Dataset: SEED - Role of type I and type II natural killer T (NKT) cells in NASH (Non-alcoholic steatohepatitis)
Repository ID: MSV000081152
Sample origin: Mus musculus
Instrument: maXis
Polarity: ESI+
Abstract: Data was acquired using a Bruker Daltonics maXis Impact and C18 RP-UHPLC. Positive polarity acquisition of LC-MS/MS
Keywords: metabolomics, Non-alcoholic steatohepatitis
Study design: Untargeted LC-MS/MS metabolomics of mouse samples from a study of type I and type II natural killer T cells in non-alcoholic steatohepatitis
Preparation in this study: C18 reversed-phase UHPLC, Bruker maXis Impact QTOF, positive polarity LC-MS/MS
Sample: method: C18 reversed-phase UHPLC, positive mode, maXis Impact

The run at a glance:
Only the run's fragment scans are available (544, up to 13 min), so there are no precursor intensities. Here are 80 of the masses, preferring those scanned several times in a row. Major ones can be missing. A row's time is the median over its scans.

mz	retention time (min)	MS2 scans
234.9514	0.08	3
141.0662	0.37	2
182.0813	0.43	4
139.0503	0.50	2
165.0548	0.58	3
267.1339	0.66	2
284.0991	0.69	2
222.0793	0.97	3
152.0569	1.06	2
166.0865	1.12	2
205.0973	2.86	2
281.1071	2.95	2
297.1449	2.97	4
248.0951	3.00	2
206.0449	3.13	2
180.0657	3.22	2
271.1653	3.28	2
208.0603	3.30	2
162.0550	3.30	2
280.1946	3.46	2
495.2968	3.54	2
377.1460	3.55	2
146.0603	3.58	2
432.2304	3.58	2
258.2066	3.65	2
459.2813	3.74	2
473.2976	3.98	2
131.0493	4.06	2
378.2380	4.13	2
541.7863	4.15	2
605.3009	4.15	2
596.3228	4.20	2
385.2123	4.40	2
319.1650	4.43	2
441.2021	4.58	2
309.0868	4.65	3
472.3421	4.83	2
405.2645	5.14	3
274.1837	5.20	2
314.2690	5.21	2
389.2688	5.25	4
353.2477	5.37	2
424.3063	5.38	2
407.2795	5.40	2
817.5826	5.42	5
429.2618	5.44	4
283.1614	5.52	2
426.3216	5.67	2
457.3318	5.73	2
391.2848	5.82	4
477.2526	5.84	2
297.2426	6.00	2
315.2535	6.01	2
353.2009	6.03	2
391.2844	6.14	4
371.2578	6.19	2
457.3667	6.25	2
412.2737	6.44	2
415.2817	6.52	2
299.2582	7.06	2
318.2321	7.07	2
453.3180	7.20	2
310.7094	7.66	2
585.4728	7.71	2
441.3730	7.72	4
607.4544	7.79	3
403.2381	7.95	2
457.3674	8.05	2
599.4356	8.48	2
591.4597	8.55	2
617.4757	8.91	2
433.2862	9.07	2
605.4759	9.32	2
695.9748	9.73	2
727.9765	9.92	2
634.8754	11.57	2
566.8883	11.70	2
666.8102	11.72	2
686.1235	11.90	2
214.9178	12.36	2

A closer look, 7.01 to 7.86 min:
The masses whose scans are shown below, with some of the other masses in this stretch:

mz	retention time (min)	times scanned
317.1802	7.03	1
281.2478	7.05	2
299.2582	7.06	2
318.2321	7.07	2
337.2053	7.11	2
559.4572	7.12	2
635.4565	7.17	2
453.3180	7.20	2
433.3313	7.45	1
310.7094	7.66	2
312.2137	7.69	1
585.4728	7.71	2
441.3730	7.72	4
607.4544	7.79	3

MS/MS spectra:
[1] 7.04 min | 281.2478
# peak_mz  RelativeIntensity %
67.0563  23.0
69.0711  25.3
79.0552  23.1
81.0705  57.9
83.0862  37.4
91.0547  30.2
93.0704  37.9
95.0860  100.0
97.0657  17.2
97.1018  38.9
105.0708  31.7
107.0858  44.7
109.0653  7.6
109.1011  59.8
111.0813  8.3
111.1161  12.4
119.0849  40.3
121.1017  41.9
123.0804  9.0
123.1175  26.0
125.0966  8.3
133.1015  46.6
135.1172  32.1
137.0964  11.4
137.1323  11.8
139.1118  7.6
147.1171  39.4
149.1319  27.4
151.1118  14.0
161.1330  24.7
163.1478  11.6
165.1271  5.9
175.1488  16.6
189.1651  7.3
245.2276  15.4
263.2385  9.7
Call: The ion is C18H33O2+. Likely class: Fatty Acyls.
Peak assignments: 79.0552 C6H7+; 81.0705 C6H9+; 83.0862 C6H11+ (C12H22O2 lost); 91.0547 C7H7+; 93.0704 C7H9+ (C11H24O2 lost); 95.0860 C7H11+ (C11H22O2 lost); 97.0657 C6H9O+ (C12H24O lost); 97.1018 C7H13+ (C11H20O2 lost); 105.0708 C8H9+; 107.0858 C8H11+ (C10H22O2 lost); 109.0653 C7H9O+ (C11H24O lost); 109.1011 C8H13+ (C10H20O2 lost); 111.0813 C7H11O+ (C11H22O lost); 111.1161 C8H15+ (C10H18O2 lost); 119.0849 C9H11+; 121.1017 C9H13+ (C9H20O2 lost); 123.0804 C8H11O+ (C10H22O lost); 123.1175 C9H15+ (C9H18O2 lost); 125.0966 C8H13O+ (C10H20O lost); 133.1015 C10H13+; 135.1172 C10H15+ (C8H18O2 lost); 137.0964 C9H13O+ (C9H20O lost); 137.1323 C10H17+ (C8H16O2 lost); 139.1118 C9H15O+ (C9H18O lost); 147.1171 C11H15+; 149.1319 C11H17+ (C7H16O2 lost); 151.1118 C10H15O+ (C8H18O lost); 163.1478 C12H19+ (C6H14O2 lost); 165.1271 C11H17O+ (C7H16O lost); 245.2276 C18H29+ (2 H2O lost)

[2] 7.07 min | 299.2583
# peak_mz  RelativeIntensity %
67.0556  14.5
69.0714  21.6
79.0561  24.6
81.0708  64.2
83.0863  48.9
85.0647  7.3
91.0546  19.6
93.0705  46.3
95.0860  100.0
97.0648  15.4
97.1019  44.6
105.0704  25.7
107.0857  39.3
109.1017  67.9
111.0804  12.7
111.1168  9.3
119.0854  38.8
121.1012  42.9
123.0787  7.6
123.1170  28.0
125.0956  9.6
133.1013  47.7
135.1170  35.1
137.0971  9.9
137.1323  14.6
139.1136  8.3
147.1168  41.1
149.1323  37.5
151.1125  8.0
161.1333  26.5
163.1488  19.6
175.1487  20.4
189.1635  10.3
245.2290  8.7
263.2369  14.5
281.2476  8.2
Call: C18H35O3+; most likely C18H34O3 as [M+H]+. No structure assigned.
Candidates for C18H34O3 [M+H]+, with the chance of each: FA 18:1+1O, CCCCCCCCC1OC1CCCCCCCC(=O)O (30%); 10-Oxooctadecanoic acid, CCCCCCCCC(=O)CCCCCCCCC(=O)O (5%); 12-Oxooctadecanoic acid, CCCCCCC(=O)CCCCCCCCCCC(=O)O (4%); not listed (61%)
Peak assignments: 81.0708 C6H9+; 83.0863 C6H11+; 85.0647 C5H9O+; 91.0546 C7H7+; 93.0705 C7H9+; 95.0860 C7H11+; 97.0648 C6H9O+; 97.1019 C7H13+; 105.0704 C8H9+; 107.0857 C8H11+; 109.1017 C8H13+ (C10H22O3 lost); 111.0804 C7H11O+ (C11H24O2 lost); 111.1168 C8H15+ (C10H20O3 lost); 119.0854 C9H11+; 121.1012 C9H13+; 123.1170 C9H15+ (C9H20O3 lost); 125.0956 C8H13O+ (C10H22O2 lost); 133.1013 C10H13+; 135.1170 C10H15+; 137.0971 C9H13O+; 137.1323 C10H17+ (C8H18O3 lost); 147.1168 C11H15+; 149.1323 C11H17+; 151.1125 C10H15O+; 161.1333 C12H17+; 163.1488 C12H19+; 263.2369 C18H31O+ (2 H2O lost); 281.2476 C18H33O2+ (H2O lost)

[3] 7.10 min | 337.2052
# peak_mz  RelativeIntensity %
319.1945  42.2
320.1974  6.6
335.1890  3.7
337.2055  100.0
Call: Losses from the precursor: H2O to 319.1945. Tentative formulas, best first: C16H33O5S+ 0.12.

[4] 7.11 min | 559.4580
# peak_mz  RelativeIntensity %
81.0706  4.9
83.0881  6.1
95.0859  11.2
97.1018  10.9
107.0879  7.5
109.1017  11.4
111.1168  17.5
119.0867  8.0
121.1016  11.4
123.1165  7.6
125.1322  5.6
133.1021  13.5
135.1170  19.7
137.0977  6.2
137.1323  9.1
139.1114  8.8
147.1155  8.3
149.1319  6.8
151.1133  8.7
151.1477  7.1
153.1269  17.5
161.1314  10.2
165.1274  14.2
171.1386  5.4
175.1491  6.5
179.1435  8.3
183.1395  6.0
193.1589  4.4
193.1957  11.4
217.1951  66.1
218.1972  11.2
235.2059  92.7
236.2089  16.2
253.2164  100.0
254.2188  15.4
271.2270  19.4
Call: C32H63O7+; most likely C32H62O7 as [M+H]+. No structure assigned.
Candidates for C32H62O7 [M+H]+, with the chance of each: O=C(O)CCCCCCCCC(O)CCCCCCOC(=O)CCCCCCCCC(O)CCCCCCO (17%); O=C(O)CCCCCCCCC(CCCCCCO)OC(=O)CCCCCCCCC(O)CCCCCCO (6%); not listed (77%)
Peak assignments: 81.0706 C6H9+; 95.0859 C7H11+; 97.1018 C7H13+; 109.1017 C8H13+; 111.1168 C8H15+; 121.1016 C9H13+; 123.1165 C9H15+; 125.1322 C9H17+; 133.1021 C10H13+; 135.1170 C10H15+; 137.1323 C10H17+; 139.1114 C9H15O+; 149.1319 C11H17+; 151.1477 C11H19+; 153.1269 C10H17O+; 165.1274 C11H17O+; 171.1386 C10H19O2+; 175.1491 C13H19+; 179.1435 C12H19O+; 193.1589 C13H21O+; 193.1957 C14H25+; 217.1951 C16H25+; 235.2059 C16H27O+; 253.2164 C16H29O2+; 271.2270 C16H31O3+

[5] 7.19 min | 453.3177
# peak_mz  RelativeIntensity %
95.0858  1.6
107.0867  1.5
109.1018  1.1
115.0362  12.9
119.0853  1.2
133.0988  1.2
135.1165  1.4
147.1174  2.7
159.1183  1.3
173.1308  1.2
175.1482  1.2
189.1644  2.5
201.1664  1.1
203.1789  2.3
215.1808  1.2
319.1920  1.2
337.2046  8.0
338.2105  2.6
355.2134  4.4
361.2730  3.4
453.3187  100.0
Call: C24H46NaO6+; most likely C24H46O6 as [M+Na]+. No structure assigned. A better scan would help confirm this.
Peak assignments: 95.0858 C7H11+; 109.1018 C8H13+; 115.0362 C3H8NaO3+; 119.0853 C9H11+; 135.1165 C10H15+; 147.1174 C11H15+; 175.1482 C13H19+; 189.1644 C14H21+; 203.1789 C15H23+; 453.3187 C24H46NaO6+ precursor

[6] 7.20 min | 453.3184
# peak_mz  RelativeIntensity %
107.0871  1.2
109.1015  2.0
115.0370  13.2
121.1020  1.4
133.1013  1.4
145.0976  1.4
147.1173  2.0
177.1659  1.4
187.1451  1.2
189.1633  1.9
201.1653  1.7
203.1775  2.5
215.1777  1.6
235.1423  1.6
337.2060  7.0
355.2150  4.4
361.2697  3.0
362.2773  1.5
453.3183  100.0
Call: C24H46NaO6+; most likely C24H46O6 as [M+Na]+. No structure assigned. A better scan would help confirm this.
Peak assignments: 109.1015 C8H13+; 115.0370 C3H8NaO3+; 121.1020 C9H13+; 133.1013 C10H13+; 147.1173 C11H15+; 189.1633 C14H21+; 453.3183 C24H46NaO6+ precursor

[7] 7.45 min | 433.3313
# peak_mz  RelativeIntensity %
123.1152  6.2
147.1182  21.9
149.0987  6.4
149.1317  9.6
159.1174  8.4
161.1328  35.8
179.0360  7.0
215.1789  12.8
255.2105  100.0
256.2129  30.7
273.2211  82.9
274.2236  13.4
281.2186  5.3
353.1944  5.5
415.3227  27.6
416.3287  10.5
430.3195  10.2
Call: C27H45O4+; most likely C27H44O4 as [M+H]+. No structure assigned.
Peak assignments: 149.1317 C11H17+; 159.1174 C12H15+; 161.1328 C12H17+; 215.1789 C16H23+; 255.2105 C19H27+ (C8H18O4 lost); 273.2211 C19H29O+ (C8H16O3 lost); 415.3227 C27H43O3+ (H2O lost)

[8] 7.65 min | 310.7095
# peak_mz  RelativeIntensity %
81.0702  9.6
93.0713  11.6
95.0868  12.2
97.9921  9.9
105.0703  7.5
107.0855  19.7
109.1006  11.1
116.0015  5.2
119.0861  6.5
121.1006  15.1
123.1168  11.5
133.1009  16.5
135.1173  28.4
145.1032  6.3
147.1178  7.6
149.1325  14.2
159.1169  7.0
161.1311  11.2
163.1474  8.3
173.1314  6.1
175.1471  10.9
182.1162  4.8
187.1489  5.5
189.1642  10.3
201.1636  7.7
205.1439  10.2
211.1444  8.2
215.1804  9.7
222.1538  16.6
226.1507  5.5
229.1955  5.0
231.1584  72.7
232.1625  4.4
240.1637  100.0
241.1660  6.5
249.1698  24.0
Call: Small ions: 109.1006 C8H13+, 107.0855 C8H11+, 105.0703 C8H9+, 81.0702 C6H9+.

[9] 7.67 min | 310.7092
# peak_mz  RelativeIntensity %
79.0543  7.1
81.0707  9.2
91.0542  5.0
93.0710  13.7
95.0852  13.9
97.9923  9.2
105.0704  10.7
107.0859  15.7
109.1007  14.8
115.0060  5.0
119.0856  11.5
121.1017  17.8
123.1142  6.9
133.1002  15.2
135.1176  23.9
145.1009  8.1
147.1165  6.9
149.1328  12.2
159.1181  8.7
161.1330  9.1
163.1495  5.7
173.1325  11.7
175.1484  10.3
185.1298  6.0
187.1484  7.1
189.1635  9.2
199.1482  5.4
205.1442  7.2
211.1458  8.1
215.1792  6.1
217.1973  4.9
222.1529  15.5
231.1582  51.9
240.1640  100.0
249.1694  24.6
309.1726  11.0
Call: Small ions: 109.1007 C8H13+, 107.0859 C8H11+, 105.0704 C8H9+, 95.0852 C7H11+, 81.0707 C6H9+, 79.0543 C6H7+.

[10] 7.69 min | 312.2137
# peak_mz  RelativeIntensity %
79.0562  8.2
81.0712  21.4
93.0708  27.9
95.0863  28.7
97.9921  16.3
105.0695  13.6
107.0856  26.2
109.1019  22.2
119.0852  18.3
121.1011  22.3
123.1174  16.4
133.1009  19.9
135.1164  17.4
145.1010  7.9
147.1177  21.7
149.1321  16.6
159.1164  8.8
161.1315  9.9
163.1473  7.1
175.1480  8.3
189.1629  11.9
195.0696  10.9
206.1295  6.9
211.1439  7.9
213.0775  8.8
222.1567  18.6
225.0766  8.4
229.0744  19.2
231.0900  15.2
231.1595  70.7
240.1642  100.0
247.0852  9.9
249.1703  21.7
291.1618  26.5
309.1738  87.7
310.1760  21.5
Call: Small ions: 109.1019 C8H13+, 107.0856 C8H11+, 105.0695 C8H9+, 95.0863 C7H11+.

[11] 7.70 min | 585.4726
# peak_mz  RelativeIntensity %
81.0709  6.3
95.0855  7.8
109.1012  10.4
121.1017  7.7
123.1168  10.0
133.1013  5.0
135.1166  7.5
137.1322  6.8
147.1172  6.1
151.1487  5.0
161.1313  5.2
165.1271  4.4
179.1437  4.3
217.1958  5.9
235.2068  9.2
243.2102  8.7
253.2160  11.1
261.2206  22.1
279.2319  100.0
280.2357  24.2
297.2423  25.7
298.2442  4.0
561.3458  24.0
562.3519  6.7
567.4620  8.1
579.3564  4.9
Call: Ion formula probably C34H65O7+.
Peak assignments: 81.0709 C6H9+; 95.0855 C7H11+; 109.1012 C8H13+; 121.1017 C9H13+; 123.1168 C9H15+; 133.1013 C10H13+; 135.1166 C10H15+; 137.1322 C10H17+; 147.1172 C11H15+; 151.1487 C11H19+; 165.1271 C11H17O+; 179.1437 C12H19O+; 217.1958 C16H25+; 235.2068 C16H27O+; 243.2102 C18H27+; 253.2160 C16H29O2+; 261.2206 C18H29O+; 279.2319 C18H31O2+; 297.2423 C18H33O3+; 567.4620 C34H63O6+ (H2O lost)

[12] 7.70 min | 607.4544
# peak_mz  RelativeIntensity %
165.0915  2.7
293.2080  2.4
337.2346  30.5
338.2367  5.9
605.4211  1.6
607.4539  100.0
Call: Ion formula probably C34H64NaO7+.
Peak assignments: 165.0915 C10H13O2+; 293.2080 C16H30NaO3+; 337.2346 C18H34NaO4+; 607.4539 C34H64NaO7+ precursor

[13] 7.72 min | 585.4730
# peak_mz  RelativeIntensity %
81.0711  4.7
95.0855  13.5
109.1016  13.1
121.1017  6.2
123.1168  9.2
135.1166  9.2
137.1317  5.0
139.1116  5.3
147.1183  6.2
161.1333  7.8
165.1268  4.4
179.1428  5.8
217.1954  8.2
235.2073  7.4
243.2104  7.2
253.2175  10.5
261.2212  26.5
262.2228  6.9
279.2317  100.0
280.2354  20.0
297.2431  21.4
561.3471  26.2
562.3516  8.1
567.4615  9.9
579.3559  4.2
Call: Ion formula probably C34H65O7+.
Peak assignments: 95.0855 C7H11+; 109.1016 C8H13+; 121.1017 C9H13+; 123.1168 C9H15+; 135.1166 C10H15+; 137.1317 C10H17+; 139.1116 C9H15O+; 161.1333 C12H17+; 165.1268 C11H17O+; 179.1428 C12H19O+; 217.1954 C16H25+; 243.2104 C18H27+; 253.2175 C16H29O2+; 261.2212 C18H29O+; 279.2317 C18H31O2+; 297.2431 C18H33O3+; 567.4615 C34H63O6+ (H2O lost)

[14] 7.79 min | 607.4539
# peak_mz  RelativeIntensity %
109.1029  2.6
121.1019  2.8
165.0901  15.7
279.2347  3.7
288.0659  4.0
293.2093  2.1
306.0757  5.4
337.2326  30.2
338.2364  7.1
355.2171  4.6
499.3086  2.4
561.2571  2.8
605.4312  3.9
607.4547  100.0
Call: The ion is C34H64NaO7+. A better scan would help confirm this.

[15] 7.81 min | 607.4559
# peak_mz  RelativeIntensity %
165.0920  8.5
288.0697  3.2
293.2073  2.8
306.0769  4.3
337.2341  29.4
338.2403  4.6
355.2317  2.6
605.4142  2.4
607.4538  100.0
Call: Ion formula probably C34H64NaO7+.
Peak assignments: 165.0920 C10H13O2+; 337.2341 C18H34NaO4+; 607.4538 C34H64NaO7+ precursor

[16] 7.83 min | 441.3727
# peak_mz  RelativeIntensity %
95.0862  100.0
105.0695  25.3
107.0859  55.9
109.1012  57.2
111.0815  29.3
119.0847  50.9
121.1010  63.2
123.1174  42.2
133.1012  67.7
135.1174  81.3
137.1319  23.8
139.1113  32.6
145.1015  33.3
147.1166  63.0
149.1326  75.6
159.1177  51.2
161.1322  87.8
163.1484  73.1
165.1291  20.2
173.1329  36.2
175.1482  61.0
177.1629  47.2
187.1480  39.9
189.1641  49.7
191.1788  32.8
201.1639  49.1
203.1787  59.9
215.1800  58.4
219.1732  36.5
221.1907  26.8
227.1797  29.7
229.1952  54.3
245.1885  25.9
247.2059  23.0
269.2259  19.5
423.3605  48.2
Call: Soyaspongenol C, C30H48O2, [M+H]+, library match (level 2). SMILES CC1(C)C=CC2(C)CCC3(C)C(=CCC4C5(C)CCC(O)C(C)(CO)C5CCC43C)C2C1. (Lipids and lipid-like molecules / Prenol lipids).
Peak assignments: 95.0862 C7H11+; 105.0695 C8H9+; 107.0859 C8H11+; 109.1012 C8H13+; 111.0815 C7H11O+; 119.0847 C9H11+; 121.1010 C9H13+; 123.1174 C9H15+; 133.1012 C10H13+; 135.1174 C10H15+; 137.1319 C10H17+; 145.1015 C11H13+; 147.1166 C11H15+; 149.1326 C11H17+; 159.1177 C12H15+; 161.1322 C12H17+; 163.1484 C12H19+; 173.1329 C13H17+; 175.1482 C13H19+; 187.1480 C14H19+; 189.1641 C14H21+; 191.1788 C14H23+; 201.1639 C15H21+; 203.1787 C15H23+; 215.1800 C16H23+; 221.1907 C15H25O+; 227.1797 C17H23+; 229.1952 C17H25+; 247.2059 C17H27O+ (C13H22O lost); 269.2259 C20H29+ (C10H20O2 lost)

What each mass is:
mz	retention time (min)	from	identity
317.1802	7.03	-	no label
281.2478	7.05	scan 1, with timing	probably [M+H-H2O]+ of the molecule that gives 299.2582 (C18H34O3)
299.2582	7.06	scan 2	probably C18H34O3 [M+H]+
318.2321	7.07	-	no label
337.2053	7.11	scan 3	no label
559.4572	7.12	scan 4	probably C32H62O7 [M+H]+
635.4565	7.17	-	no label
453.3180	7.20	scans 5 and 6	probably C24H46O6 [M+Na]+
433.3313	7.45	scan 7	probably C27H44O4 [M+H]+
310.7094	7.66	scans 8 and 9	no label
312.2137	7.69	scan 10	no label
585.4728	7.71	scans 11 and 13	tentatively C34H65O7+
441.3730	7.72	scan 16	putatively Soyaspongenol C, C30H48O2 [M+H]+
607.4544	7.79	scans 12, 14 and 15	tentatively C34H64NaO7+

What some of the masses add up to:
- At 7.06 min, 2 masses probably come from one molecule, C18H34O3: 299.2582 [M+H]+ and 281.2478 [M+H-H2O]+.